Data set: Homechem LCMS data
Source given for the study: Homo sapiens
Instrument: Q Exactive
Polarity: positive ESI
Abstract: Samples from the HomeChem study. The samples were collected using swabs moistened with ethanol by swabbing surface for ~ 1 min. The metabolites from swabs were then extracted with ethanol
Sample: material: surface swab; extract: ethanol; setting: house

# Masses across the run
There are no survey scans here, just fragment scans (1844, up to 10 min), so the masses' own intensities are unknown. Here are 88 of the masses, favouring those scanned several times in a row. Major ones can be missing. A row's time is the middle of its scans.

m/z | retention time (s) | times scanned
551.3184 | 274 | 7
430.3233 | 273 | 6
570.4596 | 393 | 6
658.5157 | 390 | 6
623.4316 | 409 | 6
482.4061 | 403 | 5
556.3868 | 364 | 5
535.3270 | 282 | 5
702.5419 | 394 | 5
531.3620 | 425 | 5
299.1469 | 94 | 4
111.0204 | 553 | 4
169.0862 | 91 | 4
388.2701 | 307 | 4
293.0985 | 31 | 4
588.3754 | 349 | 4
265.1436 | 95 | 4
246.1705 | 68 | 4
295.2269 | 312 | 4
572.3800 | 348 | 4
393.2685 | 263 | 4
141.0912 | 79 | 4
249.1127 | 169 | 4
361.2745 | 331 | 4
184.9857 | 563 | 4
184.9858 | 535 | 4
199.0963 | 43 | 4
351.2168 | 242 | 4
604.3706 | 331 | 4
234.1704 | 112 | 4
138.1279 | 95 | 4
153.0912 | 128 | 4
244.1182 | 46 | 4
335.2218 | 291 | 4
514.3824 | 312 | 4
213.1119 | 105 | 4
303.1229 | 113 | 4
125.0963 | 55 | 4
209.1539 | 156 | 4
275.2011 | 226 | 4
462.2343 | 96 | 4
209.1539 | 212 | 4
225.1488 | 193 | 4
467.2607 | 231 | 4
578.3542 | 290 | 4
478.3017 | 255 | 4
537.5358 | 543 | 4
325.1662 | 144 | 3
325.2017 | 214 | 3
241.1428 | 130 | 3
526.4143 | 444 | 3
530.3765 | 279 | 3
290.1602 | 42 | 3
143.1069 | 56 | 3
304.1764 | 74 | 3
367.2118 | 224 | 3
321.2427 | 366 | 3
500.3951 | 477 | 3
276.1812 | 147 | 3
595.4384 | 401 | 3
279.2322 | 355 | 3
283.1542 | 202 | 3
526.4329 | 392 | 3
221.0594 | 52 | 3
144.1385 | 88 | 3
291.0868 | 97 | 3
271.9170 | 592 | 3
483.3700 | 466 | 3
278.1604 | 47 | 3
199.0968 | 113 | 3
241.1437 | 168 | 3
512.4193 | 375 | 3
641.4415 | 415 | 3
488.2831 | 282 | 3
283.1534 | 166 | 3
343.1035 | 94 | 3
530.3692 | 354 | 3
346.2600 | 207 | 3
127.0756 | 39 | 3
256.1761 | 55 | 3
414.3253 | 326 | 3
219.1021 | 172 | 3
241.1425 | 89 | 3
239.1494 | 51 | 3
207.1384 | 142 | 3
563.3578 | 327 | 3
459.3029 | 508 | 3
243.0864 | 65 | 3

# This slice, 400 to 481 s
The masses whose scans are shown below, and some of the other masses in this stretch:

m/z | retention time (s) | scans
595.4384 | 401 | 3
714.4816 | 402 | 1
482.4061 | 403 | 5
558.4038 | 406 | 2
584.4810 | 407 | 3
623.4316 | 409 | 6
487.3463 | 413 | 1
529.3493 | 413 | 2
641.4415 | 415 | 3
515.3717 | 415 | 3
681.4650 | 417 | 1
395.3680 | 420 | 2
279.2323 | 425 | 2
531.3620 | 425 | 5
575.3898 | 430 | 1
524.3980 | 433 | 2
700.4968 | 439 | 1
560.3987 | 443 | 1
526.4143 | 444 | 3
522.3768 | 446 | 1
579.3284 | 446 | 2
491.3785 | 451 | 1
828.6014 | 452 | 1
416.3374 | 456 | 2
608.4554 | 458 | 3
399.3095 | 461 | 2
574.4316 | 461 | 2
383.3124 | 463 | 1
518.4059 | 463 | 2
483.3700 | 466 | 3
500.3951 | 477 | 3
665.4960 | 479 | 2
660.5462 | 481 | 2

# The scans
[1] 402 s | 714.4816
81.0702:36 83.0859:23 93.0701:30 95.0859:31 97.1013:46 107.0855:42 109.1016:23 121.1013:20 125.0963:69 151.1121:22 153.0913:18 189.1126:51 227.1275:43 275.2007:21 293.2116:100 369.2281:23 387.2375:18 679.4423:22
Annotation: Likely formula C38H64O11 ([M+NH4]+, ion C38H68NO11+). Estimated probability 0.90.
Assigned peaks:
  81.0702 C6H9+
  83.0859 C6H11+
  93.0701 C7H9+
  95.0859 C7H11+
  97.1013 C7H13+
  107.0855 C8H11+
  109.1016 C8H13+
  151.1121 C10H15O+
  153.0913 C9H13O2+
  189.1126 C9H17O4+
  227.1275 C12H19O4+
  275.2007 C18H27O2+
  293.2116 C18H29O3+
  369.2281 C20H33O6+
  387.2375 C20H35O7+
  679.4423 C38H63O10+

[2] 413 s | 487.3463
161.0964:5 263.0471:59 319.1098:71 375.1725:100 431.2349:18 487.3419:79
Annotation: Best ion formula, uncertain: C26H48NO7+. What was isolated is the M+1 isotope of that ion.

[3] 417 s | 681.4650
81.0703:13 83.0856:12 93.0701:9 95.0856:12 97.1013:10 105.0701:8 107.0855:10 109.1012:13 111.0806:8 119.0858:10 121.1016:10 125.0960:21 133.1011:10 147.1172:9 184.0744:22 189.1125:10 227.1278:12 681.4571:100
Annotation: Fragments with one fitting formula: 147.1172 C11H15+, 119.0858 C9H11+, 111.0806 C7H11O+, 109.1012 C8H13+, 107.0855 C8H11+, 105.0701 C8H9+, 97.1013 C7H13+, 95.0856 C7H11+, 93.0701 C7H9+, 83.0856 C6H11+, 81.0703 C6H9+.

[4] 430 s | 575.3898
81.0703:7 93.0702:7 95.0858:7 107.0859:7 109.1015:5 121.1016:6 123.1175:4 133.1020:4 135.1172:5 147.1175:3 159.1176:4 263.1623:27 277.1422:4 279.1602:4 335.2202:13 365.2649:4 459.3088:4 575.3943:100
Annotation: Fragments with one fitting formula: 159.1176 C12H15+, 147.1175 C11H15+, 135.1172 C10H15+, 123.1175 C9H15+, 109.1015 C8H13+, 107.0859 C8H11+, 95.0858 C7H11+, 93.0702 C7H9+, 81.0703 C6H9+. Formula candidates: C32H56NaO7+ 0.11.

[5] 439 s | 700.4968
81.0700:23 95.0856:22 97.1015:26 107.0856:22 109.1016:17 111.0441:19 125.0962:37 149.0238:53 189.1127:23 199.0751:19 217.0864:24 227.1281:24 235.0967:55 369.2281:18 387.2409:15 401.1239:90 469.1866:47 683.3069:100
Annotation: Fragments with one fitting formula: 111.0441 C6H7O2+, 109.1016 C8H13+, 107.0856 C8H11+, 97.1015 C7H13+, 95.0856 C7H11+, 81.0700 C6H9+.

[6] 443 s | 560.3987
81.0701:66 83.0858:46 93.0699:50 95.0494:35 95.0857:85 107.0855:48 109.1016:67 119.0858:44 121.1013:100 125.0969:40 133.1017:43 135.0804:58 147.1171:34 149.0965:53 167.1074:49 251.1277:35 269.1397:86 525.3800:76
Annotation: Fragments with one fitting formula: 167.1074 C10H15O2+, 147.1171 C11H15+, 119.0858 C9H11+, 109.1016 C8H13+, 107.0855 C8H11+, 95.0857 C7H11+, 95.0494 C6H7O+, 93.0699 C7H9+, 83.0858 C6H11+, 81.0701 C6H9+. Formula candidates: C30H58NO6S+ 0.13.

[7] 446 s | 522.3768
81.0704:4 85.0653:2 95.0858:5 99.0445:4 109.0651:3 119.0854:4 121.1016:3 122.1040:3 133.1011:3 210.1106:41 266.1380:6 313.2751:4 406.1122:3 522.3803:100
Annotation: Likely formula C28H53NO6 ([M+Na]+, ion C28H53NNaO6+). Estimated probability 0.76.
Assigned peaks:
  81.0704 C6H9+
  85.0653 C5H9O+
  95.0858 C7H11+
  99.0445 C5H7O2+
  109.0651 C7H9O+
  119.0854 C9H11+
  210.1106 C9H17NNaO3+
  266.1380 C14H20NO4+
  313.2751 C19H37O3+
  522.3803 C28H53NNaO6+ precursor

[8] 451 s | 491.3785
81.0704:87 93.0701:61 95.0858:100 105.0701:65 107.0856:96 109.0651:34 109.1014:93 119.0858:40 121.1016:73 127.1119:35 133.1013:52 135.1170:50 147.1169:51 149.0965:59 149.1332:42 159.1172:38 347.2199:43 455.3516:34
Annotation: Fragments with one fitting formula: 159.1172 C12H15+, 149.1332 C11H17+, 147.1169 C11H15+, 135.1170 C10H15+, 127.1119 C8H15O+, 119.0858 C9H11+, 109.1014 C8H13+, 109.0651 C7H9O+, 107.0856 C8H11+, 105.0701 C8H9+, 95.0858 C7H11+, 93.0701 C7H9+, 81.0704 C6H9+. Formula candidates: C27H55O5S+ 0.13.

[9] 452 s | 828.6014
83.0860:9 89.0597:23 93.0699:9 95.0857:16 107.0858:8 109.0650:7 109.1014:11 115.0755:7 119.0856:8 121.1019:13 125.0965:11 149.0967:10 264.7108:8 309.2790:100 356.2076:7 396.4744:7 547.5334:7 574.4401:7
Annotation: [M+NH4]+ of C42H82O14; a weak lead is CCCCCCCCC=CCCCCCCCC(=O)OCCOCCOCCOCCOCCOCCOCCOCCOCCOCCOCCOCCO or something close to it. This scan alone may not settle the call. Estimated probability 0.58.
Assigned peaks:
  83.0860 C6H11+
  89.0597 C4H9O2+
  93.0699 C7H9+
  95.0857 C7H11+
  107.0858 C8H11+
  109.0650 C7H9O+
  109.1014 C8H13+
  115.0755 C6H11O2+
  119.0856 C9H11+
  309.2790 C20H37O2+
  356.2076 C18H30NO6+

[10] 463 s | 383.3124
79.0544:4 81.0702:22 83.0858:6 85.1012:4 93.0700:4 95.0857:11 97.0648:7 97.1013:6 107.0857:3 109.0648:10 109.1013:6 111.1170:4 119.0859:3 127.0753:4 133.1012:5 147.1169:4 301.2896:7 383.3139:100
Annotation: Likely formula C21H44O4 ([M+Na]+, ion C21H44NaO4+). This ion alone may not settle the call. Estimated probability 0.80.
Assigned peaks:
  79.0544 C6H7+
  81.0702 C6H9+
  83.0858 C6H11+
  85.1012 C6H13+
  93.0700 C7H9+
  95.0857 C7H11+
  97.0648 C6H9O+
  97.1013 C7H13+
  107.0857 C8H11+
  109.0648 C7H9O+
  109.1013 C8H13+
  111.1170 C8H15+
  119.0859 C9H11+
  127.0753 C7H11O2+
  147.1169 C11H15+
  383.3139 C21H44NaO4+ precursor

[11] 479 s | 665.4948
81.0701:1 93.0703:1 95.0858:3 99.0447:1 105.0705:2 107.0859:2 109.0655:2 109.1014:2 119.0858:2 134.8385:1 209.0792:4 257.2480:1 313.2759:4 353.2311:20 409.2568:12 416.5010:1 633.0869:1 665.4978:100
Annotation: Best ion formula, uncertain: C37H70NaO8+. Estimated probability 0.77.
Assigned peaks:
  81.0701 C6H9+
  93.0703 C7H9+
  95.0858 C7H11+
  99.0447 C5H7O2+
  105.0705 C8H9+
  107.0859 C8H11+
  109.0655 C7H9O+
  109.1014 C8H13+
  119.0858 C9H11+
  209.0792 C9H14NaO4+
  257.2480 C16H33O2+
  409.2568 C21H38NaO6+
  665.4978 C37H70NaO8+ precursor

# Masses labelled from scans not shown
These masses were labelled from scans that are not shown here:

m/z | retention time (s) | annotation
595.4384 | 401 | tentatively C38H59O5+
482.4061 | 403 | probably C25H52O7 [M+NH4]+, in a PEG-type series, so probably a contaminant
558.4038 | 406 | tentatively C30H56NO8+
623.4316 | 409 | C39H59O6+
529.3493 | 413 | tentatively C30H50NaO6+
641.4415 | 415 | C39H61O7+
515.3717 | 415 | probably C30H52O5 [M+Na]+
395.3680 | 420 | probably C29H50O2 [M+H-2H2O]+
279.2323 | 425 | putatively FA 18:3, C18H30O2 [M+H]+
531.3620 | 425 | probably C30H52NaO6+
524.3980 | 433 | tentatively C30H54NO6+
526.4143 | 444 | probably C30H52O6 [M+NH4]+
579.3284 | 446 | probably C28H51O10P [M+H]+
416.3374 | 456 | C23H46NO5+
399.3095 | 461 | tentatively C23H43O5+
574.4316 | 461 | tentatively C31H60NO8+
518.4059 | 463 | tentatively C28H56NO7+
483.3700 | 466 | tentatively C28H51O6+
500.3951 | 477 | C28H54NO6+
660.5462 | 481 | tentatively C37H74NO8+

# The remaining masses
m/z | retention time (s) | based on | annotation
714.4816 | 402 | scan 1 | probably C38H64O11 [M+NH4]+
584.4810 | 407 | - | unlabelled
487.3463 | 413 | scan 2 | perhaps an isotope peak of C26H48NO7+
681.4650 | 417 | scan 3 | unlabelled
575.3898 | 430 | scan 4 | unlabelled
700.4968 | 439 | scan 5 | unlabelled
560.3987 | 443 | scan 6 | unlabelled
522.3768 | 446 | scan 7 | probably C28H53NO6 [M+Na]+
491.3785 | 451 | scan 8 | unlabelled
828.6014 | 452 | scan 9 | tentatively CCCCCCCCC=CCCCCCCCC(=O)OCCOCCOCCOCCOCCOCCOCCOCCOCCOCCOCCOCCO or an isomer, C42H82O14 [M+NH4]+, usually a lab contaminant
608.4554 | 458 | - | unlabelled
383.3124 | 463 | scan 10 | probably C21H44O4 [M+Na]+
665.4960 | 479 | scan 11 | tentatively C37H70NaO8+